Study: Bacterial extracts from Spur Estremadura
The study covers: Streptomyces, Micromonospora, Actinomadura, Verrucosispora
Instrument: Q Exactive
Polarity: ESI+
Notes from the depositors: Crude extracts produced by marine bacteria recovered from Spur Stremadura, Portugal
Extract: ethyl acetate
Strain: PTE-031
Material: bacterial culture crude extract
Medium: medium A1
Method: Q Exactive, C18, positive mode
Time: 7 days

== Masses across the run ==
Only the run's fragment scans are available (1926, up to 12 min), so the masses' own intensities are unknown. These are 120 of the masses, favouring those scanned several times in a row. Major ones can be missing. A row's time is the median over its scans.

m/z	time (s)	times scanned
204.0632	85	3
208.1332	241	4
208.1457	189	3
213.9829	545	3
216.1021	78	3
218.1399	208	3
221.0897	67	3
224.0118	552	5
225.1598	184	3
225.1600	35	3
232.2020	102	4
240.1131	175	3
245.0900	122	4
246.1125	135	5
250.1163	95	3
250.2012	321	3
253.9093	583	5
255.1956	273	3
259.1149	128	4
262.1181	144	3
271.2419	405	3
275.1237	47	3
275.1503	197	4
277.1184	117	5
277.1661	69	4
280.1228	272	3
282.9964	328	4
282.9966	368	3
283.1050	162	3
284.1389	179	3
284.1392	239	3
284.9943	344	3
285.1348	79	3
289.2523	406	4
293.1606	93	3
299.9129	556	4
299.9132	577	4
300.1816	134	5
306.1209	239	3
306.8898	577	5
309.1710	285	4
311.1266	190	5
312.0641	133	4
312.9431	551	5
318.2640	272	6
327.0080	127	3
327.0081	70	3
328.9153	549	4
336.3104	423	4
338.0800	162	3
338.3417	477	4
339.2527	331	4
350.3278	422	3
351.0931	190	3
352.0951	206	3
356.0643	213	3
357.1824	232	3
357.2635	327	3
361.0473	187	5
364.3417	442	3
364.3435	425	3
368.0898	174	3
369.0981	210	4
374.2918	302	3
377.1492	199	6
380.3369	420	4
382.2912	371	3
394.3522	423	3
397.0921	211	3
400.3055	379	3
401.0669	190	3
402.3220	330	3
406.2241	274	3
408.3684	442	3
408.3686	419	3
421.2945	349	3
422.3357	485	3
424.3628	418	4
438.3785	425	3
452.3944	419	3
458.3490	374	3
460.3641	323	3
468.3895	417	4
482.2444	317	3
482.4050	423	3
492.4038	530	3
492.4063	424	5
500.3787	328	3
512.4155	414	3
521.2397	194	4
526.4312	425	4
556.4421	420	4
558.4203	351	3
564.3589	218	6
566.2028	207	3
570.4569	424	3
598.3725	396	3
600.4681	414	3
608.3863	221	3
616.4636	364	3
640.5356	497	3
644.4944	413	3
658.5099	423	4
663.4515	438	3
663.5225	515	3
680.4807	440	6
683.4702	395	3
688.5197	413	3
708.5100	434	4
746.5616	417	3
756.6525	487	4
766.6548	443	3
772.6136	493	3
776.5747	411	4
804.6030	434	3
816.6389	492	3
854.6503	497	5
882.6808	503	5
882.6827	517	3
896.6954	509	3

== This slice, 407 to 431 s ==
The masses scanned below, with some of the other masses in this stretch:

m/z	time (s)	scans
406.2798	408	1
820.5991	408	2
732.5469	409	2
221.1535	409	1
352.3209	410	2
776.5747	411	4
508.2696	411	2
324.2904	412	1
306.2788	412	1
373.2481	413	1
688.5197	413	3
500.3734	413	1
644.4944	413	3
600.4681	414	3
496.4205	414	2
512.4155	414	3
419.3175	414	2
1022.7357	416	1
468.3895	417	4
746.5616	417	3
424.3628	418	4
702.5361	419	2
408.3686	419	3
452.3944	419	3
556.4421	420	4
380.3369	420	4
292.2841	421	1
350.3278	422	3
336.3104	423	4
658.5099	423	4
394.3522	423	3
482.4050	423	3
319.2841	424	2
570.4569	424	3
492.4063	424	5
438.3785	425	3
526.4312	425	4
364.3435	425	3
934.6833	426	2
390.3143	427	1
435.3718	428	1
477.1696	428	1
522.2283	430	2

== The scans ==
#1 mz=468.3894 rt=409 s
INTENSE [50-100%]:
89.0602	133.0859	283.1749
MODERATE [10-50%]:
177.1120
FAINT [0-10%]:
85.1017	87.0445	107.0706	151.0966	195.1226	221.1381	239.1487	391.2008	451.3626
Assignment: Likely formula C24H50O7 ([M+NH4]+, ion C24H54NO7+). (p = 0.84). Class: Organooxygen compounds.
Ranked candidates for C24H50O7 [M+NH4]+:
- Hexaethylene glycol monododecyl ether, CCCCCCCCCCCCOCCOCCOCCOCCOCCOCCO (38%)
- CCCCCCCCCCC(C)OCCOCCOCCOCCOCCOCCO (in silico) (5%)
- other (57%)
Assigned peaks:
- 195.1226 = C8H19O5+
- 239.1487 = C10H23O6+
- 283.1749 = C12H27O7+ loss of C12H27N

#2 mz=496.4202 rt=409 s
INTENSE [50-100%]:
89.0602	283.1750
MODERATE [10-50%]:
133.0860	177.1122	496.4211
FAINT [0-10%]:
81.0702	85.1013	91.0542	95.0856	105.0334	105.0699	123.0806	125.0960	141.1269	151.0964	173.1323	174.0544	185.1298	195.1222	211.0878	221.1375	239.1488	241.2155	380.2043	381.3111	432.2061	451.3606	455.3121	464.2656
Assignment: Likely formula C26H54O7 ([M+NH4]+, ion C26H58NO7+). (p = 0.90). Class: Organooxygen compounds.
Assigned peaks:
- 283.1750 = C12H27O7+
- 451.3606 = C24H51O7+ loss of C2H7N
- 496.4211 = C26H58NO7+ (precursor)

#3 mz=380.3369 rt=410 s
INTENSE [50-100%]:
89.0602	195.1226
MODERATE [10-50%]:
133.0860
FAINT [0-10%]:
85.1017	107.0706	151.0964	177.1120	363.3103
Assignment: [M+NH4]+ of C20H42O5; a weak lead is 3,6,9,12-Tetraoxatetracosan-1-ol, CCCCCCCCCCCCOCCOCCOCCOCCO or something close to it. (p = 0.69). Class: Organooxygen compounds.
Assigned peaks:
- 85.1017 = C6H13+
- 107.0706 = C4H11O3+
- 151.0964 = C6H15O4+
- 195.1226 = C8H19O5+ loss of C12H27N
- 363.3103 = C20H43O5+ loss of NH3

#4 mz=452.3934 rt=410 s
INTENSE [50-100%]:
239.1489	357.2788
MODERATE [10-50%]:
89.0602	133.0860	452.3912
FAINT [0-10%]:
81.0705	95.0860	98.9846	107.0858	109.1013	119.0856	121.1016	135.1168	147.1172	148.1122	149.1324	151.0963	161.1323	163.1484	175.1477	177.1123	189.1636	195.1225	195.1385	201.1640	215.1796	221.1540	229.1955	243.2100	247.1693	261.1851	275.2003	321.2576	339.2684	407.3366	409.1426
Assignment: [M+NH4]+ of C24H50O6; a weak lead is CCCCCCCCCCCCCCOCCOCCOCCOCCOCCO or something close to it. (p = 0.61). Class: Organooxygen compounds. This scan alone may not settle the call.
Assigned peaks:
- 135.1168 = C10H15+
- 147.1172 = C11H15+
- 151.0963 = C6H15O4+
- 195.1385 = C12H19O2+
- 215.1796 = C16H23+
- 239.1489 = C10H23O6+
- 407.3366 = C22H47O6+ loss of C2H7N
- 452.3912 = C24H54NO6+ (precursor)

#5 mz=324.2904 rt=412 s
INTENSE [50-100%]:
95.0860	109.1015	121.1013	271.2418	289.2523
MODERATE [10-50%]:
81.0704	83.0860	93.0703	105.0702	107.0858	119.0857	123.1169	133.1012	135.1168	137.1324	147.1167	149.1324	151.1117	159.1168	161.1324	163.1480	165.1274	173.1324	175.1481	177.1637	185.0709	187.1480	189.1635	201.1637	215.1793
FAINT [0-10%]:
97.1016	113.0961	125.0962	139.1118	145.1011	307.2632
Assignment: Likely formula C20H34O2 ([M+NH4]+, ion C20H38NO2+). (p = 0.97).
Assigned peaks:
- 81.0704 = C6H9+
- 83.0860 = C6H11+
- 93.0703 = C7H9+
- 95.0860 = C7H11+
- 97.1016 = C7H13+
- 105.0702 = C8H9+
- 107.0858 = C8H11+
- 109.1015 = C8H13+
- 113.0961 = C7H13O+
- 119.0857 = C9H11+
- 121.1013 = C9H13+
- 123.1169 = C9H15+
- 125.0962 = C8H13O+ loss of C12H25NO
- 133.1012 = C10H13+
- 135.1168 = C10H15+ loss of C10H23NO2
- 137.1324 = C10H17+ loss of C10H21NO2
- 139.1118 = C9H15O+ loss of C11H23NO
- 145.1011 = C11H13+
- 147.1167 = C11H15+
- 149.1324 = C11H17+ loss of C9H21NO2
- 151.1117 = C10H15O+ loss of C10H23NO
- 159.1168 = C12H15+
- 161.1324 = C12H17+
- 163.1480 = C12H19+ loss of C8H19NO2
- 165.1274 = C11H17O+ loss of C9H21NO
- 173.1324 = C13H17+
- 175.1481 = C13H19+
- 177.1637 = C13H21+ loss of C7H17NO2
- 271.2418 = C20H31+ loss of 2 H2O + NH3
- 289.2523 = C20H33O+ loss of H2O + NH3
- 307.2632 = C20H35O2+ loss of NH3

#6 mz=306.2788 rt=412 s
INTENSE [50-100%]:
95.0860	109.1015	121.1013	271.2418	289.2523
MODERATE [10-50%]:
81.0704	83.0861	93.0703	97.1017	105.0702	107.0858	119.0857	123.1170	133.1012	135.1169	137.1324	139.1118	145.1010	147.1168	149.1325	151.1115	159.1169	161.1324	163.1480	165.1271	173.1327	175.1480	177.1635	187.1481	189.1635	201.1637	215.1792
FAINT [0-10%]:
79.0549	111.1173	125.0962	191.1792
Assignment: Composition C20H36NO+; not identified further. (p = 1.00).
Assigned peaks:
- 79.0549 = C6H7+
- 81.0704 = C6H9+
- 83.0861 = C6H11+
- 93.0703 = C7H9+
- 95.0860 = C7H11+
- 97.1017 = C7H13+
- 105.0702 = C8H9+
- 107.0858 = C8H11+ loss of C12H25NO
- 109.1015 = C8H13+ loss of C12H23NO
- 111.1173 = C8H15+ loss of C12H21NO
- 119.0857 = C9H11+ loss of C11H25NO
- 121.1013 = C9H13+ loss of C11H23NO
- 123.1170 = C9H15+ loss of C11H21NO
- 125.0962 = C8H13O+ loss of C12H23N
- 133.1012 = C10H13+ loss of C10H23NO
- 135.1169 = C10H15+ loss of C10H21NO
- 137.1324 = C10H17+ loss of C10H19NO
- 139.1118 = C9H15O+ loss of C11H21N
- 145.1010 = C11H13+
- 147.1168 = C11H15+ loss of C9H21NO
- 149.1325 = C11H17+ loss of C9H19NO
- 151.1115 = C10H15O+ loss of C10H21N
- 159.1169 = C12H15+
- 161.1324 = C12H17+ loss of C8H19NO
- 163.1480 = C12H19+ loss of C8H17NO
- 165.1271 = C11H17O+ loss of C9H19N
- 175.1480 = C13H19+ loss of C7H17NO
- 177.1635 = C13H21+ loss of C7H15NO
- 189.1635 = C14H21+ loss of C6H15NO
- 191.1792 = C14H23+ loss of C6H13NO
- 271.2418 = C20H31+ loss of H2O + NH3
- 289.2523 = C20H33O+ loss of NH3

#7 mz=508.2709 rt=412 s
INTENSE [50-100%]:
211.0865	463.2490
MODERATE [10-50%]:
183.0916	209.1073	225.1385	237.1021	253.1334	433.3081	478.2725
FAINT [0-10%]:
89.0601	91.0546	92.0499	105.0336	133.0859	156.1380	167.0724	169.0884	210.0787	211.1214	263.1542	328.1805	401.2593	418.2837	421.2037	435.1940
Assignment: Ion formula probably C31H34N5O2+. (p = 0.51).
Assigned peaks:
- 183.0916 = C12H11N2+
- 209.1073 = C14H13N2+
- 211.0865 = C13H11N2O+
- 225.1385 = C15H17N2+
- 237.1021 = C15H13N2O+
- 253.1334 = C16H17N2O+
- 328.1805 = C22H22N3+ loss of C9H12N2O2
- 463.2490 = C30H31N4O+ loss of CH3NO

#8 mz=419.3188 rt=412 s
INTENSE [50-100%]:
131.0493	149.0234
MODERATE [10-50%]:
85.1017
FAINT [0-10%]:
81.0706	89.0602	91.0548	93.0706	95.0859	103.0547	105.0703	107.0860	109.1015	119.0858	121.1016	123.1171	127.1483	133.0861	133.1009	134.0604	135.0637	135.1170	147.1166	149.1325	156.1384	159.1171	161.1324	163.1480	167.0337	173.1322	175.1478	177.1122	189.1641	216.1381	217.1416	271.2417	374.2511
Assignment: [M+H]+ of C26H42O4; a weak lead is Diisononyl phthalate, CC(C)CCCCCCOC(=O)c1ccccc1C(=O)OCCCCCCC(C)C or something close to it. This scan alone may not settle the call. (p = 0.60).
Ranked candidates for C26H42O4 [M+H]+:
- Diisononyl phthalate, CC(C)CCCCCCOC(=O)c1ccccc1C(=O)OCCCCCCC(C)C (40%)
- other (60%)
Assigned peaks:
- 85.1017 = C6H13+
- 95.0859 = C7H11+
- 103.0547 = C8H7+
- 109.1015 = C8H13+
- 131.0493 = C9H7O+
- 149.0234 = C8H5O3+

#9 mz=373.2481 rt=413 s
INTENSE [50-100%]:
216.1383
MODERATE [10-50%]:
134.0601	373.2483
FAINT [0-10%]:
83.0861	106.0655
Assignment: Likely formula C22H32N2O3 ([M+H]+, ion C22H33N2O3+). (p = 0.88).
Assigned peaks:
- 134.0601 = C8H8NO+
- 216.1383 = C14H18NO+ loss of C8H15NO2
- 373.2483 = C22H33N2O3+ (precursor)

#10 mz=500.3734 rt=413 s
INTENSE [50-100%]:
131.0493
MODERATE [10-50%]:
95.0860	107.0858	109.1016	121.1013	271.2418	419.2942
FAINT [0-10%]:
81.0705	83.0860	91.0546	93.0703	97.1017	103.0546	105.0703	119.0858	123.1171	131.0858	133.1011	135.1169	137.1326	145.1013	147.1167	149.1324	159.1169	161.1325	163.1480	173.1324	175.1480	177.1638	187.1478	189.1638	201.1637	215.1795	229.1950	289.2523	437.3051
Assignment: Likely formula C31H46O4 ([M+NH4]+, ion C31H50NO4+). (p = 0.98).
Assigned peaks:
- 81.0705 = C6H9+
- 93.0703 = C7H9+
- 95.0860 = C7H11+
- 103.0546 = C8H7+
- 105.0703 = C8H9+
- 107.0858 = C8H11+
- 109.1016 = C8H13+
- 119.0858 = C9H11+
- 121.1013 = C9H13+
- 123.1171 = C9H15+
- 131.0493 = C9H7O+
- 133.1011 = C10H13+
- 135.1169 = C10H15+
- 147.1167 = C11H15+
- 149.1324 = C11H17+
- 159.1169 = C12H15+
- 161.1325 = C12H17+
- 163.1480 = C12H19+
- 173.1324 = C13H17+
- 175.1480 = C13H19+
- 177.1638 = C13H21+
- 189.1638 = C14H21+
- 201.1637 = C15H21+
- 215.1795 = C16H23+
- 271.2418 = C20H31+
- 289.2523 = C20H33O+
- 419.2942 = C29H39O2+

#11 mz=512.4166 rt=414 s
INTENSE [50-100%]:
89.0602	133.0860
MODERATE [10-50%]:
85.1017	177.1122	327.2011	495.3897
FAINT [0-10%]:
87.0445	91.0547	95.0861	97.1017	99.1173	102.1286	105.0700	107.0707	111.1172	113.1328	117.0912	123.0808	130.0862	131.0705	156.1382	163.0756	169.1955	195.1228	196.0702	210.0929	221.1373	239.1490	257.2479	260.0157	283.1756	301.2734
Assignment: Level 3: related to the [M+NH4]+ ion of Polidocanol, CCCCCCCCCCCCOCCOCCOCCOCCOCCOCCOCCOCCOCCO, with -C4H8O2 (-88.0524 Da). Formula C26H54O8, [M+NH4]+. Treat the relationship as a lead only.
Assigned peaks:
- 85.1017 = C6H13+
- 87.0445 = C4H7O2+
- 89.0602 = C4H9O2+
- 97.1017 = C7H13+
- 99.1173 = C7H15+
- 107.0707 = C4H11O3+
- 111.1172 = C8H15+
- 113.1328 = C8H17+
- 117.0912 = C6H13O2+
- 131.0705 = C6H11O3+
- 133.0860 = C6H13O3+
- 169.1955 = C12H25+
- 177.1122 = C8H17O4+
- 195.1228 = C8H19O5+
- 221.1373 = C10H21O5+
- 239.1490 = C10H23O6+
- 257.2479 = C16H33O2+
- 283.1756 = C12H27O7+
- 327.2011 = C14H31O8+ loss of C12H27N
- 495.3897 = C26H55O8+ loss of NH3

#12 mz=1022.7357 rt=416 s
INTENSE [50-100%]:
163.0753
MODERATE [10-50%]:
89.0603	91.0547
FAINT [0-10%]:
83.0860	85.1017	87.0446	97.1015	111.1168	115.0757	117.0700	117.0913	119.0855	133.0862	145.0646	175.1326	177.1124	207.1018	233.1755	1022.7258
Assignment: Small ions: 91.0547 C7H7+, 89.0603 C4H9O2+. Often a marker: 91.0547 (benzyl or tropylium); isomers are possible.

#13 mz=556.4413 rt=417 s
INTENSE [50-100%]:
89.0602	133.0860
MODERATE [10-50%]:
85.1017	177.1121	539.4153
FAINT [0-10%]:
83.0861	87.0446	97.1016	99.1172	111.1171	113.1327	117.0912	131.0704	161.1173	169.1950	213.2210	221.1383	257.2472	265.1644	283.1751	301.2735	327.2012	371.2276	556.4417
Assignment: [M+NH4]+ of C28H58O9; a weak lead is Octaethylene glycol monododecyl ether, CCCCCCCCCCCCOCCOCCOCCOCCOCCOCCOCCOCCO or something close to it. (p = 0.58).
Assigned peaks:
- 85.1017 = C6H13+
- 87.0446 = C4H7O2+
- 89.0602 = C4H9O2+
- 117.0912 = C6H13O2+
- 133.0860 = C6H13O3+
- 177.1121 = C8H17O4+
- 257.2472 = C16H33O2+
- 301.2735 = C18H37O3+
- 371.2276 = C16H35O9+ loss of C12H27N
- 539.4153 = C28H59O9+ loss of NH3
- 556.4417 = C28H62NO9+ (precursor)

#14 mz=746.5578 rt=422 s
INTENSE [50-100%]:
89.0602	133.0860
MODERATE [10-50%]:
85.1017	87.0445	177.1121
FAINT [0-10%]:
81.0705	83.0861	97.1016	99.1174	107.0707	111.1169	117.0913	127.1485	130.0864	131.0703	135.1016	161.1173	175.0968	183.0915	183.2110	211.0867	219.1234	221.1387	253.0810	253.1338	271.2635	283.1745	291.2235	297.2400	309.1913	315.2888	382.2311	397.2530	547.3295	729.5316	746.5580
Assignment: Ion formula probably C37H80NO13+. (p = 0.66). Class: Organooxygen compounds.
Ranked candidates for C37H76O13 [M+NH4]+:
- CCCCCCCCCCCCCOCCOCCOCCOCCOCCOCCOCCOCCOCCOCCOCCOCCO (16%)
- CCCCCCCCCCCC(C)OCCOCCOCCOCCOCCOCCOCCOCCOCCOCCOCCOCCO (in silico) (6%)
- other (78%)
Assigned peaks:
- 85.1017 = C6H13+
- 87.0445 = C4H7O2+
- 89.0602 = C4H9O2+
- 117.0913 = C6H13O2+
- 133.0860 = C6H13O3+
- 177.1121 = C8H17O4+
- 746.5580 = C37H80NO13+ (precursor)

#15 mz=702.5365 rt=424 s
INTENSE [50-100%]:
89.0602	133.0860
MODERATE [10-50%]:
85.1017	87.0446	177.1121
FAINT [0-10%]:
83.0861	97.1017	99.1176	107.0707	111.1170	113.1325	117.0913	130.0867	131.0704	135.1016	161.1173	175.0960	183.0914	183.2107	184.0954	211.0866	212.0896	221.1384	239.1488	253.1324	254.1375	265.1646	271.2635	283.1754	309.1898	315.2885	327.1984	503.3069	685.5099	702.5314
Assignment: Ion formula probably C35H76NO12+. (p = 0.58).
Ranked candidates for C35H72O12 [M+NH4]+:
- CCCCCCCCCCCCCOCCOCCOCCOCCOCCOCCOCCOCCOCCOCCOCCO (41%)
- other (59%)
Assigned peaks:
- 85.1017 = C6H13+
- 87.0446 = C4H7O2+
- 89.0602 = C4H9O2+
- 117.0913 = C6H13O2+
- 133.0860 = C6H13O3+
- 177.1121 = C8H17O4+
- 221.1384 = C10H21O5+
- 271.2635 = C17H35O2+
- 702.5314 = C35H76NO12+ (precursor)

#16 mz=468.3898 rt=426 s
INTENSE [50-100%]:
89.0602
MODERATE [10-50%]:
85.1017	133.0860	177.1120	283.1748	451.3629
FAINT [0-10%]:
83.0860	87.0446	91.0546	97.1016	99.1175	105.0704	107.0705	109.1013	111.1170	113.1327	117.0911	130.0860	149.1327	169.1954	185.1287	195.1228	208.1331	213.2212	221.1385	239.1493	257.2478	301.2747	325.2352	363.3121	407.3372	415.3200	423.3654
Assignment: Likely formula C24H50O7 ([M+NH4]+, ion C24H54NO7+). (p = 0.81).
Ranked candidates for C24H50O7 [M+NH4]+:
- Hexaethylene glycol monododecyl ether, CCCCCCCCCCCCOCCOCCOCCOCCOCCOCCO (38%)
- CCCCCCCCCCC(C)OCCOCCOCCOCCOCCOCCO (in silico) (5%)
- other (57%)
Assigned peaks:
- 85.1017 = C6H13+
- 257.2478 = C16H33O2+
- 283.1748 = C12H27O7+ loss of C12H27N
- 451.3629 = C24H51O7+ loss of NH3

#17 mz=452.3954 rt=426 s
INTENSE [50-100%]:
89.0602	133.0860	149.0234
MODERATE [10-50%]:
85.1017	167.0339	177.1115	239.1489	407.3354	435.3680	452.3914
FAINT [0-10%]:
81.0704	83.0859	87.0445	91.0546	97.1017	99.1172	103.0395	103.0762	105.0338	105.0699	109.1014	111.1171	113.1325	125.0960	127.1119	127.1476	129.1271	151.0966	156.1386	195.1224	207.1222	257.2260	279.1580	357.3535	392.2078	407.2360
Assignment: Composition C24H54NO6+; not identified further. (p = 1.00).
Assigned peaks:
- 83.0859 = C6H11+
- 85.1017 = C6H13+
- 87.0445 = C4H7O2+
- 91.0546 = C7H7+
- 97.1017 = C7H13+
- 99.1172 = C7H15+
- 111.1171 = C8H15+
- 151.0966 = C6H15O4+
- 195.1224 = C8H19O5+
- 239.1489 = C10H23O6+
- 407.3354 = C22H47O6+ loss of C2H7N
- 435.3680 = C24H51O6+ loss of NH3
- 452.3914 = C24H54NO6+ (precursor)

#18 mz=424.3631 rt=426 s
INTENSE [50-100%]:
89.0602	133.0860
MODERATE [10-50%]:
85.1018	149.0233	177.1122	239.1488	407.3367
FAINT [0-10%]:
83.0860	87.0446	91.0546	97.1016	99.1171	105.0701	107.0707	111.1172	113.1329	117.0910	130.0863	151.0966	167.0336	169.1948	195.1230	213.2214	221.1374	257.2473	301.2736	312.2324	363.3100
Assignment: [M+NH4]+ of C22H46O6; a weak lead is Laureth-5, CCCCCCCCCCCCOCCOCCOCCOCCOCCO or something close to it. (p = 0.68).
Assigned peaks:
- 85.1018 = C6H13+
- 105.0701 = C8H9+
- 151.0966 = C6H15O4+
- 239.1488 = C10H23O6+ loss of C12H27N
- 407.3367 = C22H47O6+ loss of NH3

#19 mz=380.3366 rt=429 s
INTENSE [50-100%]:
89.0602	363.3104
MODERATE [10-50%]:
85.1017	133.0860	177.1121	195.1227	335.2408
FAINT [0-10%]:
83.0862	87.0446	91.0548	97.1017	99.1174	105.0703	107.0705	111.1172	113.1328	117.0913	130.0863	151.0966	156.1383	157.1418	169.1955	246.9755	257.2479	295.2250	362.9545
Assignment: [M+NH4]+ of C20H42O5; probably 3,6,9,12-Tetraoxatetracosan-1-ol, CCCCCCCCCCCCOCCOCCOCCOCCO or a near isomer. (p = 0.73).
Assigned peaks:
- 85.1017 = C6H13+
- 107.0705 = C4H11O3+
- 151.0966 = C6H15O4+
- 156.1383 = C9H18NO+
- 195.1227 = C8H19O5+ loss of C12H27N
- 363.3104 = C20H43O5+ loss of NH3

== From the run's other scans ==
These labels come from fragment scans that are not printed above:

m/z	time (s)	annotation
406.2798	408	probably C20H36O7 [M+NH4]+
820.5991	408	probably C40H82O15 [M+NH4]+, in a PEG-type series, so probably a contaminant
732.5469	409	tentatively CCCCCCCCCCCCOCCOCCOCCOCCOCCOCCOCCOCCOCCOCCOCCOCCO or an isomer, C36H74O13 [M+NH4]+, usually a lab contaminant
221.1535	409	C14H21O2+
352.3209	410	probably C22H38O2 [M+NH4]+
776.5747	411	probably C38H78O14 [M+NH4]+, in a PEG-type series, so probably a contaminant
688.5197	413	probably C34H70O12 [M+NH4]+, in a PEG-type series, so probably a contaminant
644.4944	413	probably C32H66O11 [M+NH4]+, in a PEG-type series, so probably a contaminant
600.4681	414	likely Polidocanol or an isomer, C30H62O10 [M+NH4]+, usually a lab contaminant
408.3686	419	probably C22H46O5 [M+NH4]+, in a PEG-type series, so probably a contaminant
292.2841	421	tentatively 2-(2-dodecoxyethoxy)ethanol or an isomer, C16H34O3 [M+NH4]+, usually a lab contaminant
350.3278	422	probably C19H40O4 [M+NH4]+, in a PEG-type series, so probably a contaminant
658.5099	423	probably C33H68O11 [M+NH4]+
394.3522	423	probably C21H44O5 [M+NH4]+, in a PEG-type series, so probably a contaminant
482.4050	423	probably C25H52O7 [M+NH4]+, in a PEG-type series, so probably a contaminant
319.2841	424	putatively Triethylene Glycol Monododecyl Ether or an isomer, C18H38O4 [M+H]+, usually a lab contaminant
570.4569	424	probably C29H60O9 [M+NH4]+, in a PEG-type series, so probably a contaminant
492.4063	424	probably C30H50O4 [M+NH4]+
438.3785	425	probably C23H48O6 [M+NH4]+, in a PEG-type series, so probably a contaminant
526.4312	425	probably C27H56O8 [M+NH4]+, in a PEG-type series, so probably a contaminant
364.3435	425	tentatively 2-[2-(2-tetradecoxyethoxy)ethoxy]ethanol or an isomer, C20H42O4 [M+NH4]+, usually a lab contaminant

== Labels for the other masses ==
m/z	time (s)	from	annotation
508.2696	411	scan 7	tentatively C31H34N5O2+
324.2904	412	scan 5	probably C20H34O2 [M+NH4]+
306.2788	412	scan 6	C20H36NO+
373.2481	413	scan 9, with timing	probably C22H32N2O3 [M+H]+, though it may just be [M+K]+ of the molecule that gives 352.3209 (C22H38O2)
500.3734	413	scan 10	probably C31H46O4 [M+NH4]+
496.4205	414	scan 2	probably C26H54O7 [M+NH4]+, in a PEG-type series, so probably a contaminant
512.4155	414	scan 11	probably C26H54O8 [M+NH4]+, in a PEG-type series, so probably a contaminant
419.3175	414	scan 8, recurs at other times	tentatively Diisononyl phthalate or an isomer, C26H42O4 [M+H]+, usually a lab contaminant (perhaps background, or a peak's tail)
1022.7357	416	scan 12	no label
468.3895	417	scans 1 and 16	probably C24H50O7 [M+NH4]+, in a PEG-type series, so probably a contaminant
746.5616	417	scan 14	tentatively C37H80NO13+
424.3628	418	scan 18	tentatively Laureth-5 or an isomer, C22H46O6 [M+NH4]+, usually a lab contaminant
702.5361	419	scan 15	tentatively C35H76NO12+
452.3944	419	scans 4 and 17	tentatively CCCCCCCCCCCCCCOCCOCCOCCOCCOCCO or an isomer, C24H50O6 [M+NH4]+, usually a lab contaminant
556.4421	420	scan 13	tentatively Octaethylene glycol monododecyl ether or an isomer, C28H58O9 [M+NH4]+, usually a lab contaminant
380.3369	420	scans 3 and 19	likely 3,6,9,12-Tetraoxatetracosan-1-ol or an isomer, C20H42O5 [M+NH4]+, usually a lab contaminant
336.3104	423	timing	probably [M+NH4]+ of the molecule that gives 319.2841 (putatively Triethylene Glycol Monododecyl Ether or an isomer), usually a lab contaminant
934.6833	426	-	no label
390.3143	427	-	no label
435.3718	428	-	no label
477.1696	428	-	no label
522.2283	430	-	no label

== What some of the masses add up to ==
- At 424 s, 2 masses probably come from one molecule, putatively Triethylene Glycol Monododecyl Ether or an isomer (C18H38O4), usually a lab contaminant: 319.2841 [M+H]+ and 336.3104 [M+NH4]+.